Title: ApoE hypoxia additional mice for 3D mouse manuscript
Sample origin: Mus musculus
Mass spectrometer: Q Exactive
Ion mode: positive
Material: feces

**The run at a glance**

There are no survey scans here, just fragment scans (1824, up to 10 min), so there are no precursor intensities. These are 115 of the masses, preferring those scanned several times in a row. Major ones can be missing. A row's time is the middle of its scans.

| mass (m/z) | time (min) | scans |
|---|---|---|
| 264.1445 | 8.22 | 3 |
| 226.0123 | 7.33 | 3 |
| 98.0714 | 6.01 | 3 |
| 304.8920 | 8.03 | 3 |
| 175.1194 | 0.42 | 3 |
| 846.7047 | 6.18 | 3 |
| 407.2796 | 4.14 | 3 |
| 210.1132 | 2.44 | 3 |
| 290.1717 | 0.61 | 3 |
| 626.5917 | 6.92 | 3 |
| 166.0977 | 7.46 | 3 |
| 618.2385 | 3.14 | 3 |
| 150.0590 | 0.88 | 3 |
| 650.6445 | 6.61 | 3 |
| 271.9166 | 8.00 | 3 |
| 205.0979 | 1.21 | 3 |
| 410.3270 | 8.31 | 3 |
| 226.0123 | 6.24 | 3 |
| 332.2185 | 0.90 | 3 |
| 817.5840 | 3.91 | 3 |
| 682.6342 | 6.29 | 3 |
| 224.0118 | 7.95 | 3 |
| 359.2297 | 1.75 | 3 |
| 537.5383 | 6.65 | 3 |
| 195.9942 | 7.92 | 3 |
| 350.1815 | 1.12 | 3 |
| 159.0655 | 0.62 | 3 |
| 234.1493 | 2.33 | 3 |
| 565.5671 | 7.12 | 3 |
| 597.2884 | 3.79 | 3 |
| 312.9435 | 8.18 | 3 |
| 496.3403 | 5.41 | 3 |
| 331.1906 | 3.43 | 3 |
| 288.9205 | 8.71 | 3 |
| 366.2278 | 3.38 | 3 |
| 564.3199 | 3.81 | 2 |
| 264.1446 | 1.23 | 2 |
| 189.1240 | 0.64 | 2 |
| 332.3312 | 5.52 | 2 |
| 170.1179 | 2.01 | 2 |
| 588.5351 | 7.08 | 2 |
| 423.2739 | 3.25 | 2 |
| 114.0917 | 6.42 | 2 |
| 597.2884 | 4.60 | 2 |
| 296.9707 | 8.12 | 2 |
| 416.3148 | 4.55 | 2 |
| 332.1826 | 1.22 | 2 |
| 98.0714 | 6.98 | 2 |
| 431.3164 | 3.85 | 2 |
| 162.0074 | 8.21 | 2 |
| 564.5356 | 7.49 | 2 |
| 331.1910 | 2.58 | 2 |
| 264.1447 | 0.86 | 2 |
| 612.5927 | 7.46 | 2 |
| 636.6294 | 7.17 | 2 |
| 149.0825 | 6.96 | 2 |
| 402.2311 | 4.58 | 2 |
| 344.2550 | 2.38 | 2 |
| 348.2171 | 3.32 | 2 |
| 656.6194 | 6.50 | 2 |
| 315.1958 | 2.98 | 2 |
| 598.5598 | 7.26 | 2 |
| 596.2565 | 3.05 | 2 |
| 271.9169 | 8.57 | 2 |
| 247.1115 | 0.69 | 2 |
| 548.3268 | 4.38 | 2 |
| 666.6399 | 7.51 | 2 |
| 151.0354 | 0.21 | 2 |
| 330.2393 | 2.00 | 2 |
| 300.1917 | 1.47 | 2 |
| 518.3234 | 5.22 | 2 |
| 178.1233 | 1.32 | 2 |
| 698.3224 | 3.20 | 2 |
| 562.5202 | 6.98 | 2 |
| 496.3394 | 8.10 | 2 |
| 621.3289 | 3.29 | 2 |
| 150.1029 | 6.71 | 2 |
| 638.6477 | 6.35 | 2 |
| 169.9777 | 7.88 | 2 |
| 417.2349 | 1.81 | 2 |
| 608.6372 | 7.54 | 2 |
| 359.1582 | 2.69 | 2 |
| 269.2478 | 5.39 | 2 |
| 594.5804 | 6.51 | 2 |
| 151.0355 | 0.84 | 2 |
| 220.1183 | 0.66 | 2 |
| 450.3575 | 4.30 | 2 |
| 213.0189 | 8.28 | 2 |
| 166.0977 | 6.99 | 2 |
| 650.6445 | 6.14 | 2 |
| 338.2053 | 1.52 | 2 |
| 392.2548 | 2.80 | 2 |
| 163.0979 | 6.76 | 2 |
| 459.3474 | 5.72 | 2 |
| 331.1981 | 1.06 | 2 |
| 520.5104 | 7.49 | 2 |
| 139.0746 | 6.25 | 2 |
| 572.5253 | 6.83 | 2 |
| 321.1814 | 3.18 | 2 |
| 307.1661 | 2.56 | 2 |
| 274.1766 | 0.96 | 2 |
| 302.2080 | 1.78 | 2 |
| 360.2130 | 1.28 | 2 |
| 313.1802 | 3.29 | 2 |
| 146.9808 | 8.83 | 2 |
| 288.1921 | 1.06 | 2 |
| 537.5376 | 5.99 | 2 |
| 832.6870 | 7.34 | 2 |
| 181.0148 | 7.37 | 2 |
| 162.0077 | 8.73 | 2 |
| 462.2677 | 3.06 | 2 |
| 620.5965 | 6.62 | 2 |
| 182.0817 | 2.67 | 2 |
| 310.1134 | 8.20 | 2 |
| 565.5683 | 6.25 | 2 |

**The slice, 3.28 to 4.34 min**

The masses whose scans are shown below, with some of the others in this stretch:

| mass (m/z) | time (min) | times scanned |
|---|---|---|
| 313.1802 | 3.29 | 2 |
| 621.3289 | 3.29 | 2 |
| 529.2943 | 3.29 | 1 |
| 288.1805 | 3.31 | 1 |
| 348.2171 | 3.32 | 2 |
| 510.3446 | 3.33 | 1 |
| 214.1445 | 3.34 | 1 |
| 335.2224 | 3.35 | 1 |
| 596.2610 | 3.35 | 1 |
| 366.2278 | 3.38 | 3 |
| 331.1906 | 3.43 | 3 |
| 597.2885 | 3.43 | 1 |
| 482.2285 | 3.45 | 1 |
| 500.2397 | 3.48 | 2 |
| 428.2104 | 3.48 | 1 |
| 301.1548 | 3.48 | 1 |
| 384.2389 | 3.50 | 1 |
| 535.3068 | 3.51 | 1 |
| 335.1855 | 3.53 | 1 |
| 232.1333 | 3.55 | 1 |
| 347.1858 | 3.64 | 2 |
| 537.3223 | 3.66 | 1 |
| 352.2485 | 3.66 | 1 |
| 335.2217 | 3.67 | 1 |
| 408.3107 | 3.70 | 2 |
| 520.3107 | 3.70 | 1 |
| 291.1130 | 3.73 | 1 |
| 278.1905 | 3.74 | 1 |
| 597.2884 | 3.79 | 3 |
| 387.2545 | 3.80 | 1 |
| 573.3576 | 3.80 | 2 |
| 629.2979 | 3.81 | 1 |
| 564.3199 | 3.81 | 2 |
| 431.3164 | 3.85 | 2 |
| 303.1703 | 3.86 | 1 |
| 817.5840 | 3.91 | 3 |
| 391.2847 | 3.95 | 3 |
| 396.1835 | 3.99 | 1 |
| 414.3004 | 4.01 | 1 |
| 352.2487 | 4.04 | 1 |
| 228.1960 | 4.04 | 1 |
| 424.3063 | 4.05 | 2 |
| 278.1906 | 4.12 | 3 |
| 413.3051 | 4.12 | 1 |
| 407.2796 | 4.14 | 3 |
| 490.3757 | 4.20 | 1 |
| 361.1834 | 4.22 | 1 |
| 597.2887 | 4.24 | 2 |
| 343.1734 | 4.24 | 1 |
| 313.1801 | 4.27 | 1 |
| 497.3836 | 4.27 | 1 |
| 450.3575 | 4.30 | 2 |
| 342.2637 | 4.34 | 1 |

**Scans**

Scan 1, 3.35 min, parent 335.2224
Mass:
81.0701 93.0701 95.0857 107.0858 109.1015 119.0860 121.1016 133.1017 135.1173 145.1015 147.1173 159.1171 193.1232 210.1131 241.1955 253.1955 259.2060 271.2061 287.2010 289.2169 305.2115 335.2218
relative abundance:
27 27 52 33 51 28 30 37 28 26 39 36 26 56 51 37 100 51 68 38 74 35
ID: Likely formula C20H30O4 ([M+H]+, ion C20H31O4+).
Peaks:
81.0701 C6H9+
93.0701 C7H9+
95.0857 C7H11+
107.0858 C8H11+
109.1015 C8H13+
119.0860 C9H11+
121.1016 C9H13+
133.1017 C10H13+
135.1173 C10H15+
145.1015 C11H13+
147.1173 C11H15+
159.1171 C12H15+
193.1232 C12H17O2+
241.1955 C18H25+ (loss of C2H6O4)
253.1955 C19H25+
259.2060 C18H27O+ (loss of C2H4O3)
271.2061 C19H27O+ (loss of CH2O2 + H2O)
287.2010 C19H27O2+ (loss of CH4O2)
289.2169 C19H29O2+ (loss of CH2O2)
305.2115 C19H29O3+ (loss of CH2O)
335.2218 precursor

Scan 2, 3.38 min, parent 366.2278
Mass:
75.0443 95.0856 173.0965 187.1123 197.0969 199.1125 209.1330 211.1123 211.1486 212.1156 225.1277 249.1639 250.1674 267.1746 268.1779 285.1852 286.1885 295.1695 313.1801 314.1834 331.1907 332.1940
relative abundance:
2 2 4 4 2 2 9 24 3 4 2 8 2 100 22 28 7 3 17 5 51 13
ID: Likely formula C20H28O5 ([M+NH4]+, ion C20H32NO5+). Likely class: Prenol lipids.
Peaks:
173.0965 C12H13O+
249.1639 C19H21+
267.1746 C19H23O+
285.1852 C19H25O2+
313.1801 C20H25O3+ (loss of 2 H2O + NH3)
331.1907 C20H27O4+ (loss of H2O + NH3)

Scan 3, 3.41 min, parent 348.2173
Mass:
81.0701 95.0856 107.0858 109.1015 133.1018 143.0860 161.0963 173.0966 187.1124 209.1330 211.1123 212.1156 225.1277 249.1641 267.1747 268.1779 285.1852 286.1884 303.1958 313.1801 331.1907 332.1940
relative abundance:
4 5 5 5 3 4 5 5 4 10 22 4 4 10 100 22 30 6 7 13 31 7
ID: Likely formula C20H26O4 ([M+NH4]+, ion C20H30NO4+).
Peaks:
81.0701 C6H9+
95.0856 C7H11+
107.0858 C8H11+
109.1015 C8H13+
161.0963 C11H13O+
173.0966 C12H13O+
187.1124 C13H15O+
249.1641 C19H21+
267.1747 C19H23O+
285.1852 C19H25O2+ (loss of CH5NO2)
303.1958 C19H27O3+ (loss of CH3NO)
313.1801 C20H25O3+ (loss of H2O + NH3)
331.1907 C20H27O4+ (loss of NH3)
Ranked candidates for C20H26O4 [M+NH4]+:
15-Hydroxy-7-oxodehydroabietic acid, CC(C)(O)c1ccc2c(c1)C(=O)CC1C(C)(C(=O)O)CCCC21C (12%)
C=C1C(=O)C23CCC4C(C)(C(=O)O)CCCC4(C)C2=CCC1(O)C3 (5%)
C=C1C(=O)C23CCC4C5(C)CCCC4(OC5=O)C2(C)CCC1(O)C3 (4%)
something else (79%)

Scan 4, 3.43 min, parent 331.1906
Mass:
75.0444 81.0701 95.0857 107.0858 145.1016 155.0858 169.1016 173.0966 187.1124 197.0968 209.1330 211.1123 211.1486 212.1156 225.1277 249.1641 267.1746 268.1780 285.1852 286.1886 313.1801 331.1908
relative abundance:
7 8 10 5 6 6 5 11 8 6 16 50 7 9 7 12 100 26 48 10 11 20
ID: The ion is C20H27O4+. Likely class: Prenol lipids.
Peaks:
75.0444 C3H7O2+
81.0701 C6H9+
95.0857 C7H11+
107.0858 C8H11+
145.1016 C11H13+
155.0858 C12H11+
169.1016 C13H13+
173.0966 C12H13O+
187.1124 C13H15O+
197.0968 C14H13O+
209.1330 C16H17+
211.1123 C15H15O+
211.1486 C16H19+
225.1277 C16H17O+
249.1641 C19H21+
267.1746 C19H23O+ (loss of CH2O2 + H2O)
285.1852 C19H25O2+ (loss of CH2O2)
313.1801 C20H25O3+ (loss of H2O)
331.1908 precursor

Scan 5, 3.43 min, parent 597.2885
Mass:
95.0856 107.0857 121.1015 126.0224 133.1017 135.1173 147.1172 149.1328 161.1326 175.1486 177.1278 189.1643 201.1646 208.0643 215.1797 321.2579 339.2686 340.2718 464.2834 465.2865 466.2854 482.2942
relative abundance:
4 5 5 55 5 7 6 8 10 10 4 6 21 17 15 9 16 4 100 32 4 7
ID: [M+NH4]+ of C26H45NO9S2: Taurochenodeoxycholic acid 3-sulfate, CC(CCC(=O)NCCS(=O)(=O)O)C1CCC2C3C(O)CC4CC(OS(=O)(=O)O)CCC4(C)C3CCC12C, or an isomer much like it. Likely class: Steroids and steroid derivatives.
Peaks:
95.0856 C7H11+
107.0857 C8H11+
121.1015 C9H13+
126.0224 C2H8NO3S+
133.1017 C10H13+
135.1173 C10H15+
147.1172 C11H15+
149.1328 C11H17+
161.1326 C12H17+
175.1486 C13H19+
177.1278 C12H17O+
189.1643 C14H21+
201.1646 C15H21+
208.0643 C7H14NO4S+
215.1797 C16H23+
339.2686 C24H35O+
Ranked candidates for C26H45NO9S2 [M+NH4]+:
Taurochenodeoxycholic acid 3-sulfate, CC(CCC(=O)NCCS(=O)(=O)O)C1CCC2C3C(O)CC4CC(OS(=O)(=O)O)CCC4(C)C3CCC12C (38%)
Taurochenodeoxycholic acid 7-sulfate, CC(CCC(=O)NCCS(=O)(=O)O)C1CCC2C3C(OS(=O)(=O)O)CC4CC(O)CCC4(C)C3CCC12C (12%)
taurodeoxycholic acid 3-sulfate, CC(CCC(=O)NCCS(=O)(=O)O)C1CCC2C3CCC4CC(OS(=O)(=O)O)CCC4(C)C3CC(O)C12C (9%)
something else (41%)

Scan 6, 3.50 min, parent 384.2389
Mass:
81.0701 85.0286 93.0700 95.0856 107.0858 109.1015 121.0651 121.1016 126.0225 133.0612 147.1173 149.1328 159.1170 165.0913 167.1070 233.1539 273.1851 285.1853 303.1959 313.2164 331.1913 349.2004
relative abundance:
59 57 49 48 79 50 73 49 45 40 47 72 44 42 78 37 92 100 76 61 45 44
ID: Lipid: CAR 13:3;O2 (C20H33NO6, [M+H]+).
Peaks:
81.0701 C6H9+
85.0286 C4H5O2+
93.0700 C7H9+
95.0856 C7H11+
107.0858 C8H11+
109.1015 C8H13+
121.0651 C8H9O+
121.1016 C9H13+
147.1173 C11H15+
149.1328 C11H17+
159.1170 C12H15+
165.0913 C10H13O2+
167.1070 C10H15O2+
233.1539 C15H21O2+
273.1851 C18H25O2+
285.1853 C19H25O2+
303.1959 C19H27O3+
331.1913 C20H27O4+ (loss of 2 H2O + NH3)
349.2004 C20H29O5+ (loss of H2O + NH3)

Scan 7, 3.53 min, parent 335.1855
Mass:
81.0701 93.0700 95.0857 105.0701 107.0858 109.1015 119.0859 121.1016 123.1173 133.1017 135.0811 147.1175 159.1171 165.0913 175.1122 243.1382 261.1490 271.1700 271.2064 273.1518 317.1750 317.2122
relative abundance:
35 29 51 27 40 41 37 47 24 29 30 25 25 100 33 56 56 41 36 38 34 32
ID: Likely formula C19H26O5 ([M+H]+, ion C19H27O5+).
Peaks:
81.0701 C6H9+
93.0700 C7H9+
95.0857 C7H11+
105.0701 C8H9+
107.0858 C8H11+
109.1015 C8H13+
119.0859 C9H11+
121.1016 C9H13+
123.1173 C9H15+
133.1017 C10H13+
135.0811 C9H11O+
147.1175 C11H15+
159.1171 C12H15+
165.0913 C10H13O2+
175.1122 C12H15O+
243.1382 C16H19O2+ (loss of C3H8O3)
261.1490 C16H21O3+ (loss of C3H6O2)
271.1700 C18H23O2+ (loss of CH2O2 + H2O)
317.1750 C19H25O4+ (loss of H2O)

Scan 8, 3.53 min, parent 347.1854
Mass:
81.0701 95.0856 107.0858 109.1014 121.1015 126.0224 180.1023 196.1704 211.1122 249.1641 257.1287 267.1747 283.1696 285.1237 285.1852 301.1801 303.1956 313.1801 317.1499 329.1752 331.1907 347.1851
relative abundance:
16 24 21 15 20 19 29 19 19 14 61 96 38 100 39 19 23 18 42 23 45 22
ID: The ion is C20H27O5+.
Peaks:
81.0701 C6H9+
95.0856 C7H11+
107.0858 C8H11+
109.1014 C8H13+
121.1015 C9H13+
211.1122 C15H15O+
249.1641 C19H21+
267.1747 C19H23O+ (loss of CH4O4)
283.1696 C19H23O2+ (loss of CH2O2 + H2O)
285.1852 C19H25O2+ (loss of CH2O3)
301.1801 C19H25O3+ (loss of CH2O2)
303.1956 C19H27O3+ (loss of CO2)
329.1752 C20H25O4+ (loss of H2O)
347.1851 precursor

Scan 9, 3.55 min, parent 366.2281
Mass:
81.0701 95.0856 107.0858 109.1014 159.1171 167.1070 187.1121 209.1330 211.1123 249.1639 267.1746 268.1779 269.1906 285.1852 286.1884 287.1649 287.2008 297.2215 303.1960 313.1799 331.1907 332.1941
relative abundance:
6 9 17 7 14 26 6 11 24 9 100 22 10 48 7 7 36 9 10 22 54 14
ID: Likely formula C20H28O5 ([M+NH4]+, ion C20H32NO5+).
Peaks:
81.0701 C6H9+
95.0856 C7H11+
107.0858 C8H11+
109.1014 C8H13+
159.1171 C12H15+
167.1070 C10H15O2+
187.1121 C13H15O+
249.1639 C19H21+
267.1746 C19H23O+
269.1906 C19H25O+
285.1852 C19H25O2+
287.1649 C18H23O3+
287.2008 C19H27O2+ (loss of CH5NO3)
303.1960 C19H27O3+ (loss of CH5NO2)
313.1799 C20H25O3+ (loss of 2 H2O + NH3)
331.1907 C20H27O4+ (loss of H2O + NH3)

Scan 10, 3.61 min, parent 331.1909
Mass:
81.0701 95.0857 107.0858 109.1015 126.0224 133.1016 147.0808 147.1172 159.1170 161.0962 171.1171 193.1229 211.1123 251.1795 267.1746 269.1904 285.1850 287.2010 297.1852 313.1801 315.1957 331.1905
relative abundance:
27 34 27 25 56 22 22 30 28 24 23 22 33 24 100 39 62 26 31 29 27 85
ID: The ion is C20H27O4+.
Peaks:
81.0701 C6H9+
95.0857 C7H11+
107.0858 C8H11+
109.1015 C8H13+
133.1016 C10H13+
147.0808 C10H11O+
147.1172 C11H15+
159.1170 C12H15+
161.0962 C11H13O+
171.1171 C13H15+
193.1229 C12H17O2+
211.1123 C15H15O+
251.1795 C19H23+ (loss of CH4O4)
267.1746 C19H23O+ (loss of CH2O2 + H2O)
269.1904 C19H25O+ (loss of CH2O3)
285.1850 C19H25O2+ (loss of CH2O2)
287.2010 C19H27O2+ (loss of CO2)
313.1801 C20H25O3+ (loss of H2O)
331.1905 precursor

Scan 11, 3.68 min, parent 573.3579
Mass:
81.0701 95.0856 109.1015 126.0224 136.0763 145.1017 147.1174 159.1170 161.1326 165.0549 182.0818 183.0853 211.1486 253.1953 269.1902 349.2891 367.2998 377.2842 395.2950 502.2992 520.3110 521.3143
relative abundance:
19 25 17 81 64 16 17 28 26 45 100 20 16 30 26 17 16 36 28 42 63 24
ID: Likely formula C29H49NO7S ([M+NH4]+, ion C29H53N2O7S+). Likely class: Steroids and steroid derivatives.
Peaks:
81.0701 C6H9+
95.0856 C7H11+
109.1015 C8H13+
126.0224 C2H8NO3S+
136.0763 C8H10NO+
145.1017 C11H13+
147.1174 C11H15+
159.1170 C12H15+
161.1326 C12H17+
165.0549 C9H9O3+
182.0818 C9H12NO3+
211.1486 C16H19+
253.1953 C19H25+
269.1902 C19H25O+
367.2998 C26H39O+
502.2992 C29H44NO4S+
520.3110 C29H46NO5S+ (loss of 2 H2O + NH3)

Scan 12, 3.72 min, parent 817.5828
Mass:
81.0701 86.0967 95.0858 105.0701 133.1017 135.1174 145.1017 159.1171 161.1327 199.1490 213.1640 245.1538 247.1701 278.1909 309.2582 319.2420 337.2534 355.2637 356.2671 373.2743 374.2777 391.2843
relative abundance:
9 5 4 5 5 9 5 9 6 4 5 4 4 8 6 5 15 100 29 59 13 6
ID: The ion is C48H81O10+. Likely class: Steroids and steroid derivatives.
Peaks:
81.0701 C6H9+
95.0858 C7H11+
105.0701 C8H9+
133.1017 C10H13+
135.1174 C10H15+
145.1017 C11H13+
159.1171 C12H15+
161.1327 C12H17+
213.1640 C16H21+
245.1538 C16H21O2+
247.1701 C16H23O2+
309.2582 C23H33+
319.2420 C24H31+
337.2534 C24H33O+
355.2637 C24H35O2+
373.2743 C24H37O3+
391.2843 C24H39O4+

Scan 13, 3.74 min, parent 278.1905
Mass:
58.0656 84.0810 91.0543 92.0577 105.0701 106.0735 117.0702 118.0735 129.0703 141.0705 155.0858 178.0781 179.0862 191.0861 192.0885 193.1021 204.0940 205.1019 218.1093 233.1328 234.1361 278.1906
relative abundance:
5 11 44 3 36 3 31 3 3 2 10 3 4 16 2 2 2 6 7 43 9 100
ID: Putatively Amitriptyline (C20H23N, [M+H]+): CN(C)CCC=C1c2ccccc2CCc2ccccc21. Class: Benzenoids > Dibenzocycloheptenes.
Peaks:
58.0656 C3H8N+ dimethyliminium
84.0810 C5H10N+
91.0543 C7H7+ benzyl/tropylium
105.0701 C8H9+
117.0702 C9H9+
129.0703 C10H9+
141.0705 C11H9+
155.0858 C12H11+
179.0862 C14H11+ (loss of C6H13N)
191.0861 C15H11+ (loss of C5H13N)
193.1021 C15H13+ (loss of C5H11N)
205.1019 C16H13+ (loss of C4H11N)
218.1093 C17H14+•
233.1328 C18H17+ (loss of C2H7N)
278.1906 precursor

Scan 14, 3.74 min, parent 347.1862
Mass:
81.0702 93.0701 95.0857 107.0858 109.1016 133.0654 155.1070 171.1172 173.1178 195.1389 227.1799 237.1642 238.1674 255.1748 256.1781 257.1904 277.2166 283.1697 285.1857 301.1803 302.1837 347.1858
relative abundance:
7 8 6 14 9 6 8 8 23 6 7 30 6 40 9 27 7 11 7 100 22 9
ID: The ion is C20H27O5+.
Peaks:
81.0702 C6H9+
93.0701 C7H9+
95.0857 C7H11+
107.0858 C8H11+
109.1016 C8H13+
133.0654 C9H9O+
155.1070 C9H15O2+
171.1172 C13H15+
173.1178 C9H17O3+
195.1389 C12H19O2+
227.1799 C17H23+
237.1642 C18H21+
255.1748 C18H23O+ (loss of C2H4O4)
257.1904 C18H25O+ (loss of C2H2O4)
283.1697 C19H23O2+ (loss of CH2O2 + H2O)
285.1857 C19H25O2+ (loss of CH2O3)
301.1803 C19H25O3+ (loss of CH2O2)
347.1858 precursor

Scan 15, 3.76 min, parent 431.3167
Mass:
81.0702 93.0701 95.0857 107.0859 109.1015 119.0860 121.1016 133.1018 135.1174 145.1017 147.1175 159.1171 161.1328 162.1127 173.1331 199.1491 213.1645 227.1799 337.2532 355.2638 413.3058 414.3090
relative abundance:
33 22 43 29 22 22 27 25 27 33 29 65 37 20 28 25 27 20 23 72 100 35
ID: The ion is C27H43O4+. Likely class: Steroids and steroid derivatives.
Peaks:
81.0702 C6H9+
93.0701 C7H9+
95.0857 C7H11+
107.0859 C8H11+
109.1015 C8H13+
119.0860 C9H11+
121.1016 C9H13+
133.1018 C10H13+
135.1174 C10H15+
145.1017 C11H13+
147.1175 C11H15+
159.1171 C12H15+
161.1328 C12H17+
173.1331 C13H17+
199.1491 C15H19+
213.1645 C16H21+
227.1799 C17H23+
337.2532 C24H33O+
355.2638 C24H35O2+ (loss of C3H8O2)
413.3058 C27H41O3+ (loss of H2O)

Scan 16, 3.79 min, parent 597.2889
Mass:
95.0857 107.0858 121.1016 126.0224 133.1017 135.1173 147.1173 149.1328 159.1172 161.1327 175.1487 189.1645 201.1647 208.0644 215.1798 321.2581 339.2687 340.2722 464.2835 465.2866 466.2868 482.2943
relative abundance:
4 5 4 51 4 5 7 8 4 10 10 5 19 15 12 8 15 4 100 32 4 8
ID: [M+NH4]+ of C26H45NO9S2: Taurochenodeoxycholic acid 3-sulfate, CC(CCC(=O)NCCS(=O)(=O)O)C1CCC2C3C(O)CC4CC(OS(=O)(=O)O)CCC4(C)C3CCC12C, or an isomer much like it. Likely class: Steroids and steroid derivatives.
Peaks:
95.0857 C7H11+
107.0858 C8H11+
121.1016 C9H13+
126.0224 C2H8NO3S+
133.1017 C10H13+
135.1173 C10H15+
147.1173 C11H15+
149.1328 C11H17+
161.1327 C12H17+
175.1487 C13H19+
189.1645 C14H21+
201.1647 C15H21+
208.0644 C7H14NO4S+
215.1798 C16H23+
339.2687 C24H35O+
Ranked candidates for C26H45NO9S2 [M+NH4]+:
Taurochenodeoxycholic acid 3-sulfate, CC(CCC(=O)NCCS(=O)(=O)O)C1CCC2C3C(O)CC4CC(OS(=O)(=O)O)CCC4(C)C3CCC12C (38%)
Taurochenodeoxycholic acid 7-sulfate, CC(CCC(=O)NCCS(=O)(=O)O)C1CCC2C3C(OS(=O)(=O)O)CC4CC(O)CCC4(C)C3CCC12C (12%)
taurodeoxycholic acid 3-sulfate, CC(CCC(=O)NCCS(=O)(=O)O)C1CCC2C3CCC4CC(OS(=O)(=O)O)CCC4(C)C3CC(O)C12C (9%)
something else (41%)

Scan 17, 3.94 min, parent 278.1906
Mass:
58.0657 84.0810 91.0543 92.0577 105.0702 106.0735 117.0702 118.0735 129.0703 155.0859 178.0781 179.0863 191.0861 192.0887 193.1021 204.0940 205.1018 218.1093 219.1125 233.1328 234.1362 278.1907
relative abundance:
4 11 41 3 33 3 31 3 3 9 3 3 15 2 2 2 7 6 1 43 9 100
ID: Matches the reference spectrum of Amitriptyline. Formula C20H23N, ion [M+H]+, structure CN(C)CCC=C1c2ccccc2CCc2ccccc21. Regioisomers cannot be ruled out by MS2. Belongs to Benzenoids > Dibenzocycloheptenes.
Peaks:
58.0657 C3H8N+ dimethyliminium
84.0810 C5H10N+
91.0543 C7H7+ benzyl/tropylium
105.0702 C8H9+
117.0702 C9H9+
129.0703 C10H9+
155.0859 C12H11+
179.0863 C14H11+ (loss of C6H13N)
191.0861 C15H11+ (loss of C5H13N)
193.1021 C15H13+ (loss of C5H11N)
205.1018 C16H13+ (loss of C4H11N)
218.1093 C17H14+•
233.1328 C18H17+ (loss of C2H7N)
278.1907 precursor

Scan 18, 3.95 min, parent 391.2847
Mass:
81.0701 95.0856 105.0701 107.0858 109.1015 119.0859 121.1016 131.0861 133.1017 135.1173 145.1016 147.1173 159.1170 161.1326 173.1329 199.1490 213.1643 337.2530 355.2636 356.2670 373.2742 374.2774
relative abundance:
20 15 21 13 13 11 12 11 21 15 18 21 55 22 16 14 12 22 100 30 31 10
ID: The ion is C24H39O4+. Likely class: Steroids and steroid derivatives.
Peaks:
81.0701 C6H9+
95.0856 C7H11+
105.0701 C8H9+
107.0858 C8H11+
109.1015 C8H13+
119.0859 C9H11+
121.1016 C9H13+
131.0861 C10H11+
133.1017 C10H13+
135.1173 C10H15+
145.1016 C11H13+
147.1173 C11H15+
159.1170 C12H15+
161.1326 C12H17+
173.1329 C13H17+
199.1490 C15H19+
213.1643 C16H21+
337.2530 C24H33O+ (loss of 3 H2O)
355.2636 C24H35O2+ (loss of 2 H2O)
373.2742 C24H37O3+ (loss of H2O)

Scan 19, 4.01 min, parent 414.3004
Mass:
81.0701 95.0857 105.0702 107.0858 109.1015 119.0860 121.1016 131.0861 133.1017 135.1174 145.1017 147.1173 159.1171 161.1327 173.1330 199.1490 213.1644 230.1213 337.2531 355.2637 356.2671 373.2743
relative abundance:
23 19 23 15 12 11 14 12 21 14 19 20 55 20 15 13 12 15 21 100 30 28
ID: Tentatively Glycoursodeoxycholic acid, CC(CCC(=O)NCC(=O)O)C1CCC2C3C(O)CC4CC(O)CCC4(C)C3CCC12C or a related isomer (C26H43NO5, [M+H-2H2O]+). Likely class: Steroids and steroid derivatives.
Peaks:
81.0701 C6H9+
95.0857 C7H11+
105.0702 C8H9+
107.0858 C8H11+
109.1015 C8H13+
119.0860 C9H11+
121.1016 C9H13+
131.0861 C10H11+
133.1017 C10H13+
135.1174 C10H15+
145.1017 C11H13+
147.1173 C11H15+
159.1171 C12H15+
161.1327 C12H17+
173.1330 C13H17+
199.1490 C15H19+
213.1644 C16H21+
337.2531 C24H33O+ (loss of C2H7NO2)
355.2637 C24H35O2+ (loss of C2H5NO)
373.2743 C24H37O3+ (loss of C2H3N)
Ranked candidates:
Glycoursodeoxycholic acid, CC(CCC(=O)NCC(=O)O)C1CCC2C3C(O)CC4CC(O)CCC4(C)C3CCC12C as [M+H-2H2O]+ (20%)
Glycohyodeoxycholic acid, CC(CCC(=O)NCC(=O)O)C1CCC2C3CC(O)C4CC(O)CCC4(C)C3CCC12C as [M+H-2H2O]+ (8%)
CC(CCC(=O)O)C1CCC2C3C(O)CC4CC(OC(=O)CN)CCC4(C)C3CCC12C as [M+H-2H2O]+ (7%)
CC(CCC(=O)NCC(=O)O)C1CCC2C3CC=C4CC(O)CCC4(C)C3CCC12C as [M+H-H2O]+ (4%)
something else (61%)

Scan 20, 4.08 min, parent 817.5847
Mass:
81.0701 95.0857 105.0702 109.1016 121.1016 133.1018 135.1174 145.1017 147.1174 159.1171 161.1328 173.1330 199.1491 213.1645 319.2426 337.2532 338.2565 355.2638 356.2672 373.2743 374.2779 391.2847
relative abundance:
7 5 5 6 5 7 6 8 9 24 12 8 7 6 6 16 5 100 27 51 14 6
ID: The ion is C48H81O10+. Likely class: Steroids and steroid derivatives.
Peaks:
81.0701 C6H9+
95.0857 C7H11+
105.0702 C8H9+
109.1016 C8H13+
121.1016 C9H13+
133.1018 C10H13+
135.1174 C10H15+
145.1017 C11H13+
147.1174 C11H15+
159.1171 C12H15+
161.1328 C12H17+
173.1330 C13H17+
199.1491 C15H19+
213.1645 C16H21+
319.2426 C24H31+
337.2532 C24H33O+
355.2638 C24H35O2+
373.2743 C24H37O3+
391.2847 C24H39O4+

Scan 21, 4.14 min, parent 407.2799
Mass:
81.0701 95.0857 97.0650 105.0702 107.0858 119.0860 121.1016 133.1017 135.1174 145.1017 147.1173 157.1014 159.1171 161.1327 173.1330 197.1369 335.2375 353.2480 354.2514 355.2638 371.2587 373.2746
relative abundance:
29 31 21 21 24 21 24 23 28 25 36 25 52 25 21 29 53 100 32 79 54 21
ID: C24H38O5, [M+H]+: CC(CCC(=O)O)C1CCC2C3C(=O)C(O)C4CC(O)CCC4(C)C3CCC12C or an isomer (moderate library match).
Peaks:
81.0701 C6H9+
95.0857 C7H11+
105.0702 C8H9+
107.0858 C8H11+
119.0860 C9H11+
121.1016 C9H13+
133.1017 C10H13+
135.1174 C10H15+
145.1017 C11H13+
147.1173 C11H15+
157.1014 C12H13+
159.1171 C12H15+
161.1327 C12H17+
173.1330 C13H17+
335.2375 C24H31O+
353.2480 C24H33O2+ (loss of 3 H2O)
371.2587 C24H35O3+ (loss of 2 H2O)

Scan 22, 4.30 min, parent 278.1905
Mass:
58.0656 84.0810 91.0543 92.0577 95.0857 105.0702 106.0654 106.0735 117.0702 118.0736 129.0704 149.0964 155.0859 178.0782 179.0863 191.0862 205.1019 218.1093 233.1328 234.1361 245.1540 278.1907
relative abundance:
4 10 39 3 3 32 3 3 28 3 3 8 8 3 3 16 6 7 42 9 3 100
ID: The ion is C20H24N+. Likely class: Dibenzocycloheptenes.
Peaks:
58.0656 C3H8N+
84.0810 C5H10N+
91.0543 C7H7+
95.0857 C7H11+
105.0702 C8H9+
106.0654 C7H8N+
117.0702 C9H9+
129.0704 C10H9+
155.0859 C12H11+
179.0863 C14H11+ (loss of C6H13N)
191.0862 C15H11+ (loss of C5H13N)
205.1019 C16H13+ (loss of C4H11N)
218.1093 C17H14+•
233.1328 C18H17+ (loss of C2H7N)
278.1907 precursor

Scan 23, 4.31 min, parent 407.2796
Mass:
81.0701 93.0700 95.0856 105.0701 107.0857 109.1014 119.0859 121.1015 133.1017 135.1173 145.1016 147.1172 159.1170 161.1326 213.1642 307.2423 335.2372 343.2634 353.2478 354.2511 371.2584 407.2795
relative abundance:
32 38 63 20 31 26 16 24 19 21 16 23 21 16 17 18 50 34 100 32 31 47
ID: Likely formula C24H38O5 ([M+H]+, ion C24H39O5+). Likely class: Steroids and steroid derivatives.
Peaks:
81.0701 C6H9+
93.0700 C7H9+
95.0856 C7H11+
105.0701 C8H9+
107.0857 C8H11+
109.1014 C8H13+
119.0859 C9H11+
121.1015 C9H13+
133.1017 C10H13+
135.1173 C10H15+
145.1016 C11H13+
147.1172 C11H15+
159.1170 C12H15+
161.1326 C12H17+
213.1642 C16H21+
307.2423 C23H31+
335.2372 C24H31O+
343.2634 C23H35O2+ (loss of CH2O2 + H2O)
353.2478 C24H33O2+ (loss of 3 H2O)
371.2584 C24H35O3+ (loss of 2 H2O)
407.2795 precursor
Ranked candidates for C24H38O5 [M+H]+:
CC(CCC(=O)O)C1CCC2C3C(=O)C(O)C4CC(O)CCC4(C)C3CCC12C (14%)
3alpha,12beta-Dihydroxy-11-oxo-5beta-cholan-24-oic Acid, CC(CCC(=O)O)C1CCC2C3CCC4CC(O)CCC4(C)C3C(=O)C(O)C12C (6%)
7-Ketodeoxycholic acid, CC(CCC(=O)O)C1CCC2C3C(=O)CC4CC(O)CCC4(C)C3CC(O)C12C (4%)
CC(CCC(=O)O)C1CCC2C3CCC4CC(O)CCC4(C)C3CC(=O)OC12C (4%)
something else (72%)

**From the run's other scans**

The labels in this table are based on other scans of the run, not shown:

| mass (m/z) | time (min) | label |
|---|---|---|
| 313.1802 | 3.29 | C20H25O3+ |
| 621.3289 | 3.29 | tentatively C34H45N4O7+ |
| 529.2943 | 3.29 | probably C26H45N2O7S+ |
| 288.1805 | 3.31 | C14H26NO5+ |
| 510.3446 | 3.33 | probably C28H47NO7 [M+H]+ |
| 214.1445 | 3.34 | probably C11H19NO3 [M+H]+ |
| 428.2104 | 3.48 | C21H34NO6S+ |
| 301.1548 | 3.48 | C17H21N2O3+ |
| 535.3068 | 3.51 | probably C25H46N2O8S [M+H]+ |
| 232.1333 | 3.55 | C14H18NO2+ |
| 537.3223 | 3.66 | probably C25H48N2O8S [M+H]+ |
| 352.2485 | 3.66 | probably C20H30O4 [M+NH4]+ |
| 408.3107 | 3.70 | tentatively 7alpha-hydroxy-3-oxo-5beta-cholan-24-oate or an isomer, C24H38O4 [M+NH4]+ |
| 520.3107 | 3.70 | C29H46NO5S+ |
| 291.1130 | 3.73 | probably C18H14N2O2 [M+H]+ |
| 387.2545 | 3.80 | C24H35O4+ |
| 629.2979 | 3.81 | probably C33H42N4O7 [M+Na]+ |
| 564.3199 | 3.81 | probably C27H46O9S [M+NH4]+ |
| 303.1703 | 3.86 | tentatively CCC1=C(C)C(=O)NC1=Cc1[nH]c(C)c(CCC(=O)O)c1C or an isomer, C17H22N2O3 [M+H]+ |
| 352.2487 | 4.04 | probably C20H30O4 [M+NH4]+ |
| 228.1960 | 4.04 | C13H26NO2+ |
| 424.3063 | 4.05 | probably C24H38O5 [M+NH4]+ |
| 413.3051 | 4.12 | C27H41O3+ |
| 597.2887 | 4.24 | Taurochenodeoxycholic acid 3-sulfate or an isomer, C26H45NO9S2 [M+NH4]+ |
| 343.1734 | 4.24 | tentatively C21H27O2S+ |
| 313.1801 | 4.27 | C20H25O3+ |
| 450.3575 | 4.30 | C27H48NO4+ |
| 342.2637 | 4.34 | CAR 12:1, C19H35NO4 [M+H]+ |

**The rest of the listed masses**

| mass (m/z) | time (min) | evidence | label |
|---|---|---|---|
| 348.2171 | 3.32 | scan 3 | probably C20H26O4 [M+NH4]+ |
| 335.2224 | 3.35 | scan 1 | probably C20H30O4 [M+H]+ |
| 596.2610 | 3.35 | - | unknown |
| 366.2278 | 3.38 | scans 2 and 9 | probably C20H28O5 [M+NH4]+ |
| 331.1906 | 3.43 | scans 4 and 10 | C20H27O4+ |
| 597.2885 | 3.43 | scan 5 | Taurochenodeoxycholic acid 3-sulfate or an isomer, C26H45NO9S2 [M+NH4]+ |
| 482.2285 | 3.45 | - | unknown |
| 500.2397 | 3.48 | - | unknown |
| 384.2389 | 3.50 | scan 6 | CAR 13:3;O2, C20H33NO6 [M+H]+ |
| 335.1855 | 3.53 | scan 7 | probably C19H26O5 [M+H]+ |
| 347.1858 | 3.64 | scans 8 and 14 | C20H27O5+ |
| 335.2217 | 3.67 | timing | probably [M+H]+ of the molecule that gives 352.2485 (C20H30O4) |
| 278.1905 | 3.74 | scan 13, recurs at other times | putatively Amitriptyline, C20H23N [M+H]+ (perhaps background, or a peak's tail) |
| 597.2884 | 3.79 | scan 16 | Taurochenodeoxycholic acid 3-sulfate or an isomer, C26H45NO9S2 [M+NH4]+ |
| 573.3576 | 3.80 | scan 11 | probably C29H49NO7S [M+NH4]+ |
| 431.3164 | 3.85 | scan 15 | C27H43O4+ |
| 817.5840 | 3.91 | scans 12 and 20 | C48H81O10+ |
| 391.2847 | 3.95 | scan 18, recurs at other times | C24H39O4+ (perhaps background, or a peak's tail) |
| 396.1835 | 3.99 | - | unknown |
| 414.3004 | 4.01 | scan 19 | tentatively Glycoursodeoxycholic acid or an isomer, C26H43NO5 [M+H-2H2O]+ |
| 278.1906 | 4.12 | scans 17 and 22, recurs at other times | putatively Amitriptyline, C20H23N [M+H]+ (perhaps background, or a peak's tail) |
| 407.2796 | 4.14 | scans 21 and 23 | tentatively CC(CCC(=O)O)C1CCC2C3C(=O)C(O)C4CC(O)CCC4(C)C3CCC12C or an isomer, C24H38O5 [M+H]+ |
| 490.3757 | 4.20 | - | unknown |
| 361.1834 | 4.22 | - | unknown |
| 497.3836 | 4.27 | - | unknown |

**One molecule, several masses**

- At 3.66 min, 2 masses probably come from one molecule, C20H30O4: 352.2485 [M+NH4]+ and 335.2217 [M+H]+.